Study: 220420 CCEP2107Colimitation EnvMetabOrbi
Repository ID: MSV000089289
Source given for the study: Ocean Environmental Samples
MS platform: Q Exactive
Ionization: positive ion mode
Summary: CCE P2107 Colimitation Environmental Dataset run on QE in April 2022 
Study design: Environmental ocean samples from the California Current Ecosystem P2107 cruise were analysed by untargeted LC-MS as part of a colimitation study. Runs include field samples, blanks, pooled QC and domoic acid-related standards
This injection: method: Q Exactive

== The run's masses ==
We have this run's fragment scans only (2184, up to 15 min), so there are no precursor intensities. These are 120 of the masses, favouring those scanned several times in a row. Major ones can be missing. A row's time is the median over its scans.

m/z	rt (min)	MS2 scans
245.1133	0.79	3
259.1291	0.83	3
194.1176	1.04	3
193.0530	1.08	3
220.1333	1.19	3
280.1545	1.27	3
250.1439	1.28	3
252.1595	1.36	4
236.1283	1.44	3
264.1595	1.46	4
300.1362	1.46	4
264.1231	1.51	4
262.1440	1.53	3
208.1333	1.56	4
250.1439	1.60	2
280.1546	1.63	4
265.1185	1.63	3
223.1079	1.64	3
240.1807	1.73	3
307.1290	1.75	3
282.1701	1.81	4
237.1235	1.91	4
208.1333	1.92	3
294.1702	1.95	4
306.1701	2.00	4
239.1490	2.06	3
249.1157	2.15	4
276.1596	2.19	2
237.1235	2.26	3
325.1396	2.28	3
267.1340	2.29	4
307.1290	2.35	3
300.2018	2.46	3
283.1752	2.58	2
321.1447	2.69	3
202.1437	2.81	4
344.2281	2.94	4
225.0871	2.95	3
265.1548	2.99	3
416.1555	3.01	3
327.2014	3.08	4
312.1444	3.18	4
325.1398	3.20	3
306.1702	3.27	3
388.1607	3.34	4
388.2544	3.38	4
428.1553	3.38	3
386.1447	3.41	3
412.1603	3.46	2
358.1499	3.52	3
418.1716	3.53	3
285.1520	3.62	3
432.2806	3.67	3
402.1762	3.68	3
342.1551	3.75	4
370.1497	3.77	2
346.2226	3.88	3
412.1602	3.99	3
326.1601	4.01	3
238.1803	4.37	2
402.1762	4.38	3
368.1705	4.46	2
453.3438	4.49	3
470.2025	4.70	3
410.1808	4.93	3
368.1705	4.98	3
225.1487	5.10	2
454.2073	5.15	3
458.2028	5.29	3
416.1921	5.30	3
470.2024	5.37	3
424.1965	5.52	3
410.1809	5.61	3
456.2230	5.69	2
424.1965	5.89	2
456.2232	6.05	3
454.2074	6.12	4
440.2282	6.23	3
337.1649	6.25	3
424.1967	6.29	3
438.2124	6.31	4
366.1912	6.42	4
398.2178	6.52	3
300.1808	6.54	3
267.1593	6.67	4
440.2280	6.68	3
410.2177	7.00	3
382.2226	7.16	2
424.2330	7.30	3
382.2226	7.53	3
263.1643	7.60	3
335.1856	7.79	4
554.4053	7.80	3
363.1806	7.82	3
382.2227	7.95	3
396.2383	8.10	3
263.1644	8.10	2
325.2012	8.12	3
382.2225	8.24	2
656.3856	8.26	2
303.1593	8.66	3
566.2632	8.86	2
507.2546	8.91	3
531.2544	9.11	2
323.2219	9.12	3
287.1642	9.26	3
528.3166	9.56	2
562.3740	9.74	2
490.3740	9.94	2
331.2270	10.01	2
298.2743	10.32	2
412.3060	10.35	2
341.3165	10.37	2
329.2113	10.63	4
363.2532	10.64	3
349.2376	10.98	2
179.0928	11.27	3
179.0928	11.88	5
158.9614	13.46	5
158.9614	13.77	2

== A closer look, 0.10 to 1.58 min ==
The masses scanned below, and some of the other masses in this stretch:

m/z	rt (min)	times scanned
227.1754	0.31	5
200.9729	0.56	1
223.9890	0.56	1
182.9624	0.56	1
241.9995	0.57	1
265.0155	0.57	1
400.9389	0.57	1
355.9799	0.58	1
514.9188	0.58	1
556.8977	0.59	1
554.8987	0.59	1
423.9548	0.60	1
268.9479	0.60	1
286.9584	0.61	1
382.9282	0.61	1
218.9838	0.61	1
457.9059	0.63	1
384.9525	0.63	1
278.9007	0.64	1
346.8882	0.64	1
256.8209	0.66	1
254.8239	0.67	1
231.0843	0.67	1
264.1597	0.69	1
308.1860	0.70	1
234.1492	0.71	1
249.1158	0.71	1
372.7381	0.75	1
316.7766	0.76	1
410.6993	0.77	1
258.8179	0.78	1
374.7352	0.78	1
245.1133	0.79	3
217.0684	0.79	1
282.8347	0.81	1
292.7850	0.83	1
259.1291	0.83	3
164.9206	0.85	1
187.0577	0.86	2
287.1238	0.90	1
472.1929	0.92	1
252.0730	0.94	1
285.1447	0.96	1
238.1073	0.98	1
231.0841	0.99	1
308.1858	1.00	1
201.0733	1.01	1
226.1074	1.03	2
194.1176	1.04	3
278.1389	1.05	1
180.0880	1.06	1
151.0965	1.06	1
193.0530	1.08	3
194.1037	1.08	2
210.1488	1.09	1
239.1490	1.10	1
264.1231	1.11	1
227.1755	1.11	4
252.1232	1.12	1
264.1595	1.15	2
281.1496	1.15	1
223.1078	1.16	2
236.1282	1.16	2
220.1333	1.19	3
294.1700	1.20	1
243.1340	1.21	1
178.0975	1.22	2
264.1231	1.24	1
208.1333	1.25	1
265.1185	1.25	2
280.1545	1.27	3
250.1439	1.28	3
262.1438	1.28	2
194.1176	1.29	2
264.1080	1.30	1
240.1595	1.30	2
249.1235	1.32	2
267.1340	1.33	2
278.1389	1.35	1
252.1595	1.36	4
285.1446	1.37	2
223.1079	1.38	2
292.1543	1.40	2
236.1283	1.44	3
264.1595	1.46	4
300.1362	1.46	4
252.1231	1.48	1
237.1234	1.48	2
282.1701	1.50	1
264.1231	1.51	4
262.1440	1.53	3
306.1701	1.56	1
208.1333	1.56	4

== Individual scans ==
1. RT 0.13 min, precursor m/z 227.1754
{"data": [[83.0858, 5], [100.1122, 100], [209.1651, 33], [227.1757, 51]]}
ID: The ion is C12H23N2O2+.
Peak assignments:
  83.0858 = C6H11+ (loss of C6H12N2O2)
  100.1122 = C6H14N+ (loss of C6H9NO2)
  209.1651 = C12H21N2O+ (loss of H2O)
  227.1757 = C12H23N2O2+ precursor

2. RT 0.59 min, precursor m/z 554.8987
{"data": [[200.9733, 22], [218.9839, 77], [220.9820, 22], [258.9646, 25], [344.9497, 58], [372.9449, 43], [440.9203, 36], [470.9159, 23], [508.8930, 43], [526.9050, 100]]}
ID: Reads as inorganic or metal-containing ion.

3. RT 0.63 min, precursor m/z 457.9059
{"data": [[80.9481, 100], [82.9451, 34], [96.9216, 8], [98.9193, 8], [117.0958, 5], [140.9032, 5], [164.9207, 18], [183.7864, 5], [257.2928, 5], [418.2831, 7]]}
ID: Reads as inorganic or metal-containing ion.

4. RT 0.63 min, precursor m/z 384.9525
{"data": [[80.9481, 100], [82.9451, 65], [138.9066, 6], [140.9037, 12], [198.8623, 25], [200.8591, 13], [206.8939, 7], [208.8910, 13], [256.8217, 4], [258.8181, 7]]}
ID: Reads as inorganic or metal-containing ion.

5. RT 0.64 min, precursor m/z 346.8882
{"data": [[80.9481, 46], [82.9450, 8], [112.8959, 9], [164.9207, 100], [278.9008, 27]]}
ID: Reads as inorganic or metal-containing ion.

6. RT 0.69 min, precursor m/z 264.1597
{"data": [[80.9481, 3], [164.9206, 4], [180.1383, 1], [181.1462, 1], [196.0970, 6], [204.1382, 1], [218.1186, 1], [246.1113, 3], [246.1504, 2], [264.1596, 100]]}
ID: The ion is C15H22NO3+.
Peak assignments:
  180.1383 = C11H18NO+ (loss of C4H4O2)
  196.0970 = C10H14NO3+ (loss of C5H8)
  204.1382 = C13H18NO+ (loss of C2H4O2)
  218.1186 = C13H16NO2+ (loss of C2H6O)
  264.1596 = C15H22NO3+ precursor

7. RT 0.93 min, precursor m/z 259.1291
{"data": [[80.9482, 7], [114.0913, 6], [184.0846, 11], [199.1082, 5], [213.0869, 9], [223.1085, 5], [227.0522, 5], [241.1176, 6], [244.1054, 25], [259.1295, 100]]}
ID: The ion is C11H19N2O5+.
Peak assignments:
  114.0913 = C6H12NO+ (loss of C5H7NO4)
  184.0846 = C8H12N2O3+•
  199.1082 = C9H15N2O3+ (loss of C2H4O2)
  213.0869 = C9H13N2O4+ (loss of C2H6O)
  223.1085 = C11H15N2O3+ (loss of 2 H2O)
  241.1176 = C11H17N2O4+ (loss of H2O)
  244.1054 = C10H16N2O5+•
  259.1295 = C11H19N2O5+ precursor

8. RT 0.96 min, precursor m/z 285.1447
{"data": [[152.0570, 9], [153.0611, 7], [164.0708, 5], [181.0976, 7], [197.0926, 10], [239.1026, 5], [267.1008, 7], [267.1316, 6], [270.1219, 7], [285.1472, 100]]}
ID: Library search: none. No confident formula. Losses from the precursor: C2H6O to 239.1026.

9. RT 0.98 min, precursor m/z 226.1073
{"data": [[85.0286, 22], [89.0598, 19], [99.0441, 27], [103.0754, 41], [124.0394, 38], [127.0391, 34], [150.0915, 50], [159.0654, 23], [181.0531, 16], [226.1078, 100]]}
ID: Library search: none. Tentative formulas, best first: C11H16NO4+ 0.89. If right, neutral C11H15NO4, [M+H]+. Under C11H16NO4+: assigned product ions: 159.0654 C7H11O4+, 150.0915 C9H12NO+, 127.0391 C6H7O3+, 124.0394 C6H6NO2+, 103.0754 C5H11O2+, 99.0441 C5H7O2+, 89.0598 C4H9O2+, 85.0286 C4H5O2+.

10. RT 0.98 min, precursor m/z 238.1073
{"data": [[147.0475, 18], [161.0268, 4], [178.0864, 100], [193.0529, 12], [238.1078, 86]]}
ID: Ion C12H16NO4+, likely [M+H]+ of C12H15NO4; structure open.
Peak assignments:
  178.0864 = C10H12NO2+ (loss of C2H4O2)
  238.1078 = C12H16NO4+ precursor

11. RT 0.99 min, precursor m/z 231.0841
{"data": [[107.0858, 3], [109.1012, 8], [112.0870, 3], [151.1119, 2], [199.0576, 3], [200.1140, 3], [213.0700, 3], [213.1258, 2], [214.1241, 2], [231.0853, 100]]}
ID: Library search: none. No confident formula. Losses from the precursor: CH4O to 199.0576. Low-mass fragments fit 112.0870 C5H10N3+, 107.0858 C8H11+.

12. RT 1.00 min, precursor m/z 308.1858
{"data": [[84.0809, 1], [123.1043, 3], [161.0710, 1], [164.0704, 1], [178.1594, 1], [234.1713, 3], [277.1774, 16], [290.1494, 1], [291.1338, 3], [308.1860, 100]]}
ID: The ion is C17H26NO4+. A better scan would help confirm this.

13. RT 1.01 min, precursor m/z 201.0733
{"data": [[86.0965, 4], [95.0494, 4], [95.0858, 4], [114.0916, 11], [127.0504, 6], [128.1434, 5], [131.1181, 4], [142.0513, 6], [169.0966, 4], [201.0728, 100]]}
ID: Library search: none. No confident formula. Low-mass fragments fit 127.0504 C5H7N2O2+.

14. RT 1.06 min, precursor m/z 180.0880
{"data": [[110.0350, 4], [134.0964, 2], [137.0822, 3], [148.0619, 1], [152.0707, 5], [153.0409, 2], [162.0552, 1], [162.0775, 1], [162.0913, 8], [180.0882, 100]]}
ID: Ion C7H10N5O+, likely [M+H]+ of C7H9N5O; structure open.

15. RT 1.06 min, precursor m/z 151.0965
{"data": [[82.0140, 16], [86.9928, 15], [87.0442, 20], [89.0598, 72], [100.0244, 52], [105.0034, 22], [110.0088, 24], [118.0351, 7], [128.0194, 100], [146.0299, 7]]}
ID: The ion is C6H15O4+. Much of the strong signal is not assigned to this ion.

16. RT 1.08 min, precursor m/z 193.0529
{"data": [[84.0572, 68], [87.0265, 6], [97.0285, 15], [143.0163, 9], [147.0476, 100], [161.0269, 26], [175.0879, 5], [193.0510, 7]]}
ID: Ion C7H13O4S+, likely [M+H]+ of C7H12O4S; structure open.
Peak assignments:
  87.0265 = C4H7S+ (loss of C3H6O4)
  97.0285 = C5H5O2+
  143.0163 = C6H7O2S+
  147.0476 = C6H11O2S+ (loss of CH2O2)
  161.0269 = C6H9O3S+ (loss of CH4O)
  193.0510 = C7H13O4S+ precursor

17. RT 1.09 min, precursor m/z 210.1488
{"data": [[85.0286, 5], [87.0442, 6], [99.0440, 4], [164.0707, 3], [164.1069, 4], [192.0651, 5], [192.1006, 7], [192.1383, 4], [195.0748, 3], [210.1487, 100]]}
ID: The ion is C12H20NO2+.
Peak assignments:
  85.0286 = C4H5O2+ (loss of C8H15N)
  87.0442 = C4H7O2+ (loss of C8H13N)
  99.0440 = C5H7O2+ (loss of C7H13N)
  164.1069 = C10H14NO+ (loss of C2H6O)
  192.1383 = C12H18NO+ (loss of H2O)
  210.1487 = C12H20NO2+ precursor

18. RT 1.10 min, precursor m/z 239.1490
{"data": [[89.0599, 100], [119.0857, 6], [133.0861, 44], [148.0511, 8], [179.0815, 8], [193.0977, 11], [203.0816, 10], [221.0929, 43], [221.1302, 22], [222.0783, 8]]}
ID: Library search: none. No confident formula. Low-mass fragments fit 89.0599 C4H9O2+.

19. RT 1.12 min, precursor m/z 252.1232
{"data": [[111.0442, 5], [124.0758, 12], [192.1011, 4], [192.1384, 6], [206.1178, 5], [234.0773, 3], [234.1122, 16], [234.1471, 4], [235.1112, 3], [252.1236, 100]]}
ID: Ion C13H18NO4+, likely [M+H]+ of C13H17NO4; structure open.
Peak assignments:
  111.0442 = C6H7O2+ (loss of C7H11NO2)
  124.0758 = C7H10NO+ (loss of C6H8O3)
  206.1178 = C12H16NO2+ (loss of CH2O2)
  234.1122 = C13H16NO3+ (loss of H2O)
  252.1236 = C13H18NO4+ precursor

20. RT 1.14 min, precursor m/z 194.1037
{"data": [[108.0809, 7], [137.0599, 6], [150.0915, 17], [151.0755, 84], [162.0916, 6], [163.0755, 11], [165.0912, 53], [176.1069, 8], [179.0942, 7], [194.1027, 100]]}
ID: Ion C8H12N5O+, likely [M+H]+ of C8H11N5O; structure open.

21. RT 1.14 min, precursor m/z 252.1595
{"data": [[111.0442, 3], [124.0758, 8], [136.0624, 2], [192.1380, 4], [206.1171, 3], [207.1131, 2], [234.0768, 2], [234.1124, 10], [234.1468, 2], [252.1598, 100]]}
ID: Ion formula probably C14H22NO3+.
Peak assignments:
  111.0442 = C6H7O2+ (loss of C8H15NO)
  124.0758 = C7H10NO+ (loss of C7H12O2)
  192.1380 = C12H18NO+ (loss of C2H4O2)
  206.1171 = C12H16NO2+ (loss of C2H6O)
  252.1598 = C14H22NO3+ precursor

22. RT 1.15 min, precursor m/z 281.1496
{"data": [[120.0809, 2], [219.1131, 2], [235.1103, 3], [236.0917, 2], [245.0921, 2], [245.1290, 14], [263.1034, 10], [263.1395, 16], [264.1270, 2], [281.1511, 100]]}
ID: The ion is C14H21N2O4+.
Peak assignments:
  120.0809 = C8H10N+ (loss of C6H11NO4)
  219.1131 = C12H15N2O2+ (loss of C2H6O2)
  236.0917 = C12H14NO4+ (loss of C2H7N)
  245.1290 = C14H17N2O2+ (loss of 2 H2O)
  263.1395 = C14H19N2O3+ (loss of H2O)
  281.1511 = C14H21N2O4+ precursor

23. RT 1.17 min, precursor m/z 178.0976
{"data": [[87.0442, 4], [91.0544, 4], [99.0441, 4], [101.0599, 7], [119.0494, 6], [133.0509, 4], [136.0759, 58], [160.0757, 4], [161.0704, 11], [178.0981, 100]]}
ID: The ion is C9H12N3O+.
Peak assignments:
  91.0544 = C7H7+ (loss of C2H5N3O)
  119.0494 = C8H7O+ (loss of CH5N3)
  136.0759 = C8H10NO+ (loss of CH2N2)
  161.0704 = C9H9N2O+ (loss of NH3)
  178.0981 = C9H12N3O+ precursor

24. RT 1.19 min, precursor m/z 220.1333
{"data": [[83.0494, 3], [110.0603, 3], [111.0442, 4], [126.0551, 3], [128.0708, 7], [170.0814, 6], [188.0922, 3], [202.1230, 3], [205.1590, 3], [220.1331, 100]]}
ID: Ion C13H18NO2+, likely [M+H]+ of C13H17NO2; structure open.
Peak assignments:
  83.0494 = C5H7O+ (loss of C8H11NO)
  110.0603 = C6H8NO+ (loss of C7H10O)
  111.0442 = C6H7O2+ (loss of C7H11N)
  126.0551 = C6H8NO2+ (loss of C7H10)
  128.0708 = C6H10NO2+ (loss of C7H8)
  202.1230 = C13H16NO+ (loss of H2O)
  220.1331 = C13H18NO2+ precursor

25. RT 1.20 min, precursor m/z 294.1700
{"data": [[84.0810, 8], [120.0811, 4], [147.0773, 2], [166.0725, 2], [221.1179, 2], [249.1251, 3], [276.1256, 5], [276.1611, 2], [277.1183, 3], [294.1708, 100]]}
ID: The ion is C16H24NO4+.
Peak assignments:
  84.0810 = C5H10N+
  120.0811 = C8H10N+ (loss of C8H14O4)
  221.1179 = C13H17O3+ (loss of C3H7NO)
  294.1708 = C16H24NO4+ precursor

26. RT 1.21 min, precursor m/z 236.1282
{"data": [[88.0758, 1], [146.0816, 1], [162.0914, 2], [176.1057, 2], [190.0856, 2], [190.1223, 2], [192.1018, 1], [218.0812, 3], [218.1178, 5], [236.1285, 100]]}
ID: The ion is C13H18NO3+.
Peak assignments:
  88.0758 = C4H10NO+ (loss of C9H8O2)
  146.0816 = C6H12NO3+ (loss of C7H6)
  162.0914 = C10H12NO+ (loss of C3H6O2)
  190.0856 = C11H12NO2+ (loss of C2H6O)
  190.1223 = C12H16NO+ (loss of CH2O2)
  192.1018 = C11H14NO2+ (loss of C2H4O)
  218.1178 = C13H16NO2+ (loss of H2O)
  236.1285 = C13H18NO3+ precursor

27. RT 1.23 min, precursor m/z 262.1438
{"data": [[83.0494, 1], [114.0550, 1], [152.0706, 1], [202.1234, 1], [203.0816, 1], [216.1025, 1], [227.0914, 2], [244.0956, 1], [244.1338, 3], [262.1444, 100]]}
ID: The ion is C15H20NO3+.
Peak assignments:
  83.0494 = C5H7O+ (loss of C10H13NO2)
  114.0550 = C5H8NO2+ (loss of C10H12O)
  152.0706 = C8H10NO2+ (loss of C7H10O)
  202.1234 = C13H16NO+ (loss of C2H4O2)
  216.1025 = C13H14NO2+ (loss of C2H6O)
  244.1338 = C15H18NO2+ (loss of H2O)
  262.1444 = C15H20NO3+ precursor
Ranked candidates for C15H19NO3 [M+H]+:
  O=C1CC2C(=CCN3C(=O)CC4CCCCC423)CO1: 0.19
  CC1=C2C3OC(=O)C(C)C3CCC2(C)C=CC1=NO: 0.15
  O=C1CC2C(CCN3CC=C4C=CC(O)CC423)CO1: 0.03
  none of these: 0.63

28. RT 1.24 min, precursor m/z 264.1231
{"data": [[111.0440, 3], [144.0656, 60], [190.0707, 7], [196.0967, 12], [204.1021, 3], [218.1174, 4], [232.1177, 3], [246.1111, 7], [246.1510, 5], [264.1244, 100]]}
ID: Ion C14H18NO4+, likely [M+H]+ of C14H17NO4; structure open.
Peak assignments:
  111.0440 = C6H7O2+ (loss of C8H11NO2)
  144.0656 = C6H10NO3+ (loss of C8H8O)
  196.0967 = C10H14NO3+ (loss of C4H4O)
  204.1021 = C12H14NO2+ (loss of C2H4O2)
  218.1174 = C13H16NO2+ (loss of CH2O2)
  264.1244 = C14H18NO4+ precursor
Ranked candidates for C14H17NO4 [M+H]+:
  2-morpholin-4-yl-4-oxo-4-phenylbutanoic acid, O=C(CC(C(=O)O)N1CCOCC1)c1ccccc1: 0.31
  none of these: 0.69

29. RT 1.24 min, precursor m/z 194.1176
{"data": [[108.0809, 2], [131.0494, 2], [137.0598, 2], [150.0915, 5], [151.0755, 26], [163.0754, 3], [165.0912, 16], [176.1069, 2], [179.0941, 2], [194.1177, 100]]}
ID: The ion is C11H16NO2+. Class: Tetrahydroisoquinolines.
Peak assignments:
  108.0809 = C7H10N+ (loss of C4H6O2)
  131.0494 = C9H7O+
  137.0598 = C8H9O2+ (loss of C3H7N)
  150.0915 = C9H12NO+ (loss of C2H4O)
  151.0755 = C9H11O2+ (loss of C2H5N)
  163.0754 = C10H11O2+ (loss of CH5N)
  165.0912 = C10H13O2+ (loss of CH3N)
  176.1069 = C11H14NO+ (loss of H2O)
  194.1177 = C11H16NO2+ precursor

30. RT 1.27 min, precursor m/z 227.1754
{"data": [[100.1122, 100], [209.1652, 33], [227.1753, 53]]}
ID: The ion is C12H23N2O2+.
Peak assignments:
  100.1122 = C6H14N+ (loss of C6H9NO2)
  209.1652 = C12H21N2O+ (loss of H2O)
  227.1753 = C12H23N2O2+ precursor

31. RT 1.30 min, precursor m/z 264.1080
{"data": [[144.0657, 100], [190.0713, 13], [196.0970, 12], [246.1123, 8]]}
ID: Ion C10H18NO7+, likely [M+H]+ of C10H17NO7; structure open.
Peak assignments:
  144.0657 = C6H10NO3+ (loss of C4H8O4)
  190.0713 = C7H12NO5+ (loss of C3H6O2)
Ranked candidates for C10H17NO7 [M+H]+:
  CC(O)C(NC(CCCC(=O)O)C(=O)O)C(=O)O: 0.10
  2-acetamido-5-(2,3-dihydroxypropoxy)-5-oxopentanoic acid, CC(=O)NC(CCC(=O)OCC(O)CO)C(=O)O: 0.08
  none of these: 0.82

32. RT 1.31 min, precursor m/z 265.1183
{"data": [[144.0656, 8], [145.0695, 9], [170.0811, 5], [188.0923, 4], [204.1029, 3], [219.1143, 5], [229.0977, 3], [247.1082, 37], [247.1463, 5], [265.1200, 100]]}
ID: The ion is C13H17N2O4+.
Peak assignments:
  144.0656 = C6H10NO3+ (loss of C7H7NO)
  170.0811 = C8H12NO3+ (loss of C5H5NO)
  188.0923 = C8H14NO4+ (loss of C5H3N)
  204.1029 = C12H14NO2+ (loss of CH3NO2)
  229.0977 = C13H13N2O2+ (loss of 2 H2O)
  247.1082 = C13H15N2O3+ (loss of H2O)
  265.1200 = C13H17N2O4+ precursor

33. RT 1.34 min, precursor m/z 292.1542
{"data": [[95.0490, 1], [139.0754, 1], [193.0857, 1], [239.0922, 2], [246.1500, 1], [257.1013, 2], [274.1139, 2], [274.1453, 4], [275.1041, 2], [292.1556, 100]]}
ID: Ion formula probably C16H22NO4+.
Peak assignments:
  95.0490 = C6H7O+ (loss of C10H15NO3)
  139.0754 = C8H11O2+ (loss of C8H11NO2)
  193.0857 = C11H13O3+ (loss of C5H9NO)
  246.1500 = C15H20NO2+ (loss of CH2O2)
  292.1556 = C16H22NO4+ precursor

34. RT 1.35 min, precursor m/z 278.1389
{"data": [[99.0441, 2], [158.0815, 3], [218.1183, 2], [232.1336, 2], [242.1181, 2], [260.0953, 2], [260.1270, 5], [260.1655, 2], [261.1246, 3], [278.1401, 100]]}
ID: Ion C15H20NO4+, likely [M+H]+ of C15H19NO4; structure open.
Peak assignments:
  99.0441 = C5H7O2+ (loss of C10H13NO2)
  158.0815 = C7H12NO3+ (loss of C8H8O)
  218.1183 = C13H16NO2+ (loss of C2H4O2)
  232.1336 = C14H18NO2+ (loss of CH2O2)
  242.1181 = C15H16NO2+ (loss of 2 H2O)
  278.1401 = C15H20NO4+ precursor

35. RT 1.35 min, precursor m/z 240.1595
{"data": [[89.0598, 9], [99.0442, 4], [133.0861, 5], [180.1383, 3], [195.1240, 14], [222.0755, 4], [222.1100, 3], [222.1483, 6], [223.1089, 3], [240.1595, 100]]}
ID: Ion formula probably C13H22NO3+. A better scan would help confirm this.
Peak assignments:
  99.0442 = C5H7O2+ (loss of C8H15NO)
  180.1383 = C11H18NO+ (loss of C2H4O2)
  222.1483 = C13H20NO2+ (loss of H2O)
  240.1595 = C13H22NO3+ precursor

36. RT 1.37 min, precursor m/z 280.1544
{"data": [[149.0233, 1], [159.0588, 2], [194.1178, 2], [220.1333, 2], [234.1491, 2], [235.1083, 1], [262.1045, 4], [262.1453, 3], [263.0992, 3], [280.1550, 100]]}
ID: Ion formula probably C15H22NO4+.
Peak assignments:
  149.0233 = C8H5O3+ (loss of C7H17NO)
  194.1178 = C11H16NO2+ (loss of C4H6O2)
  220.1333 = C13H18NO2+ (loss of C2H4O2)
  234.1491 = C14H20NO2+ (loss of CH2O2)
  280.1550 = C15H22NO4+ precursor

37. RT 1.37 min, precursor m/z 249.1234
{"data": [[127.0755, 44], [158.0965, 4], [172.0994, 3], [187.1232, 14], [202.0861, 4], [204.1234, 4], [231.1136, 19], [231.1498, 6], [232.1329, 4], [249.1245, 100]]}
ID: The ion is C13H17N2O3+.
Peak assignments:
  127.0755 = C7H11O2+ (loss of C6H6N2O)
  158.0965 = C11H12N+ (loss of C2H5NO3)
  187.1232 = C12H15N2+ (loss of CH2O3)
  202.0861 = C12H12NO2+ (loss of CH5NO)
  231.1136 = C13H15N2O2+ (loss of H2O)
  249.1245 = C13H17N2O3+ precursor

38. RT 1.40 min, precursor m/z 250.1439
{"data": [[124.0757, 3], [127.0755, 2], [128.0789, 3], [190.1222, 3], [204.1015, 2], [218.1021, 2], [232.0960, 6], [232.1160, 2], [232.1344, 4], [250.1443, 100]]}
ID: Ion formula probably C14H20NO3+.
Peak assignments:
  124.0757 = C7H10NO+ (loss of C7H10O2)
  127.0755 = C7H11O2+ (loss of C7H9NO)
  190.1222 = C12H16NO+ (loss of C2H4O2)
  204.1015 = C12H14NO2+ (loss of C2H6O)
  232.1344 = C14H18NO2+ (loss of H2O)
  250.1443 = C14H20NO3+ precursor

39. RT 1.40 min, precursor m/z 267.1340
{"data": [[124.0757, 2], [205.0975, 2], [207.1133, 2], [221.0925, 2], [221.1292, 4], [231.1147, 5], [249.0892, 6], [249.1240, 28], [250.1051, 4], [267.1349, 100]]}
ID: The ion is C13H19N2O4+.
Peak assignments:
  124.0757 = C7H10NO+ (loss of C6H9NO3)
  205.0975 = C11H13N2O2+ (loss of C2H6O2)
  207.1133 = C11H15N2O2+ (loss of C2H4O2)
  221.0925 = C11H13N2O3+ (loss of C2H6O)
  221.1292 = C12H17N2O2+ (loss of CH2O2)
  249.1240 = C13H17N2O3+ (loss of H2O)
  267.1349 = C13H19N2O4+ precursor

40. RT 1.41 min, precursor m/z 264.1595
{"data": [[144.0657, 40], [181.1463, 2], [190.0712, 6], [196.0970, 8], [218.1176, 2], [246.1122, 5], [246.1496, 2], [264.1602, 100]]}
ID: Ion formula probably C15H22NO3+.
Peak assignments:
  144.0657 = C6H10NO3+ (loss of C9H12)
  196.0970 = C10H14NO3+ (loss of C5H8)
  218.1176 = C13H16NO2+ (loss of C2H6O)
  246.1496 = C15H20NO2+ (loss of H2O)
  264.1602 = C15H22NO3+ precursor

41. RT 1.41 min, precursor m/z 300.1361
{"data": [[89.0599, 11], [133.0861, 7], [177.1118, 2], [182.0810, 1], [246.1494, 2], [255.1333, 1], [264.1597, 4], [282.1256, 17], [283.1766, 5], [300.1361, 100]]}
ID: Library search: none. Tentative formulas, best first: C14H23NO4P+ 0.71; C15H23ClNO3+ 0.25. If right, neutral C14H22NO4P, [M+H]+. Losses from the precursor: H2O to 282.1256. Low-mass fragments fit 89.0599 C4H9O2+.

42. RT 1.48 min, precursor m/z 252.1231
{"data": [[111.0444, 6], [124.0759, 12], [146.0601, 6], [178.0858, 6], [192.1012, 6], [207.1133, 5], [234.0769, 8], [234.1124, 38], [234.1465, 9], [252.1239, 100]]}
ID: Ion C13H18NO4+, likely [M+H]+ of C13H17NO4; structure open.
Peak assignments:
  111.0444 = C6H7O2+ (loss of C7H11NO2)
  124.0759 = C7H10NO+ (loss of C6H8O3)
  146.0601 = C9H8NO+ (loss of C4H10O3)
  178.0858 = C10H12NO2+ (loss of C3H6O2)
  192.1012 = C11H14NO2+ (loss of C2H4O2)
  234.1124 = C13H16NO3+ (loss of H2O)
  252.1239 = C13H18NO4+ precursor

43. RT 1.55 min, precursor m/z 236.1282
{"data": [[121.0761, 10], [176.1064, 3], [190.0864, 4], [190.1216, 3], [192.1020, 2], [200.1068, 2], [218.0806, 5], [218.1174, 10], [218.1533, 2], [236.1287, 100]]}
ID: Ion C13H18NO3+, likely [M+H]+ of C13H17NO3; structure open.
Peak assignments:
  176.1064 = C11H14NO+ (loss of C2H4O2)
  190.0864 = C11H12NO2+ (loss of C2H6O)
  192.1020 = C11H14NO2+ (loss of C2H4O)
  200.1068 = C13H14NO+ (loss of 2 H2O)
  218.1174 = C13H16NO2+ (loss of H2O)
  236.1287 = C13H18NO3+ precursor

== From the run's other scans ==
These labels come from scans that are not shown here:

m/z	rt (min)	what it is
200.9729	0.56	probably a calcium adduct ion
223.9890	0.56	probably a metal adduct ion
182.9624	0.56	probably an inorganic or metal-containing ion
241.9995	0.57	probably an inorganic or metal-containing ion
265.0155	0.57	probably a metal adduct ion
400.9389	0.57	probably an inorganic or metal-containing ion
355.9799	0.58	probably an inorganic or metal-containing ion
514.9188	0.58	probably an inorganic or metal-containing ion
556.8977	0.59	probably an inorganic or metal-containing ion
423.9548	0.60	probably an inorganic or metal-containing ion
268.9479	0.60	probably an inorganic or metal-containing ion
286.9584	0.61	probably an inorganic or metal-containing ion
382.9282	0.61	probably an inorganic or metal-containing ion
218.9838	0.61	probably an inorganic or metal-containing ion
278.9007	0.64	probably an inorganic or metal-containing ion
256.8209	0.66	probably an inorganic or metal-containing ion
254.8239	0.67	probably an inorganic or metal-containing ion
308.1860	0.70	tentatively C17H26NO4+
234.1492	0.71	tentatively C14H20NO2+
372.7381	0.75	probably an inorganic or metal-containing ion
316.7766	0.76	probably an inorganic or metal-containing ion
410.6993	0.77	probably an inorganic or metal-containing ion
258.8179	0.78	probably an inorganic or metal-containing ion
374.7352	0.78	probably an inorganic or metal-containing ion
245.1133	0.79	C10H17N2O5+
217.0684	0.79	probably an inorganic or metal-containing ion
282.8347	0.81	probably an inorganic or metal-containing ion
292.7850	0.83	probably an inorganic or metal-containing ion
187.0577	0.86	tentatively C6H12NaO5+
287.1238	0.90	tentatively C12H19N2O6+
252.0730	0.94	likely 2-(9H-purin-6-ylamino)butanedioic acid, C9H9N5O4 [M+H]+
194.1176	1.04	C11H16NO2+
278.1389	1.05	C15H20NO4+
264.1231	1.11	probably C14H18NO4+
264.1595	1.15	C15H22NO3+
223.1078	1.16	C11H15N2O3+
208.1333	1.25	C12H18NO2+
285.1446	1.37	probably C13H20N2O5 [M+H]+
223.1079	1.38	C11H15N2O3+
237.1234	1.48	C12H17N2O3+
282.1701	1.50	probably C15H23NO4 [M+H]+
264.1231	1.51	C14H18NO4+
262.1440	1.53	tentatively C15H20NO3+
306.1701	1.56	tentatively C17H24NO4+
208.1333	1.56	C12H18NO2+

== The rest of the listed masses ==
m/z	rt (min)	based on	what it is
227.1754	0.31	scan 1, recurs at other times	C12H23N2O2+ (perhaps background, or a peak's tail)
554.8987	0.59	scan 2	probably an inorganic or metal-containing ion
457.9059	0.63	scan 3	probably an inorganic or metal-containing ion
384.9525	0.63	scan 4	probably an inorganic or metal-containing ion
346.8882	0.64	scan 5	probably an inorganic or metal-containing ion
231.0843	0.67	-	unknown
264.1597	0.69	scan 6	C15H22NO3+
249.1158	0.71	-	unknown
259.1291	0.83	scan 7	C11H19N2O5+
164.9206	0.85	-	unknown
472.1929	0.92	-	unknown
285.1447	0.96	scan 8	unknown
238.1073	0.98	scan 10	probably C12H15NO4 [M+H]+
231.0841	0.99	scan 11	unknown
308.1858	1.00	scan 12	probably C17H26NO4+
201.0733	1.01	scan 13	unknown
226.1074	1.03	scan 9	unknown
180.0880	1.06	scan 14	probably C7H9N5O [M+H]+
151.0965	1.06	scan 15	probably C6H15O4+ (the spectrum may be mixed)
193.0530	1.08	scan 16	probably C7H12O4S [M+H]+
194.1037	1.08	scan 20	probably C8H11N5O [M+H]+
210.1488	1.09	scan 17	C12H20NO2+
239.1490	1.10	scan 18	unknown
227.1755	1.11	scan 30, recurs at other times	C12H23N2O2+ (perhaps background, or a peak's tail)
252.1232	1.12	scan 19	probably C13H17NO4 [M+H]+
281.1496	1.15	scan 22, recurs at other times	C14H21N2O4+ (perhaps background, or a peak's tail)
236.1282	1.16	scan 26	C13H18NO3+
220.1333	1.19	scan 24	probably C13H17NO2 [M+H]+
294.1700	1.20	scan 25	C16H24NO4+
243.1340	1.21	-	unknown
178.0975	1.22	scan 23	C9H12N3O+
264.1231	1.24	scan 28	probably C14H17NO4 [M+H]+
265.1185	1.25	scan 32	C13H17N2O4+
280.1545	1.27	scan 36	tentatively C15H22NO4+
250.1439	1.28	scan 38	tentatively C14H20NO3+
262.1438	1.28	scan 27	C15H20NO3+
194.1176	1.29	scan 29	C11H16NO2+
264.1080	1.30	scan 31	probably C10H17NO7 [M+H]+
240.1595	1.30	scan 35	tentatively C13H22NO3+
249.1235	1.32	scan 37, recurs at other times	C13H17N2O3+ (perhaps background, or a peak's tail)
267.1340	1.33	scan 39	C13H19N2O4+
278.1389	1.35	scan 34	probably C15H19NO4 [M+H]+
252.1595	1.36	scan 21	tentatively C14H22NO3+
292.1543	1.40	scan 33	tentatively C16H22NO4+
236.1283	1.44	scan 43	probably C13H17NO3 [M+H]+
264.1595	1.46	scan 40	tentatively C15H22NO3+
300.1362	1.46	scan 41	unknown
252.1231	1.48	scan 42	probably C13H17NO4 [M+H]+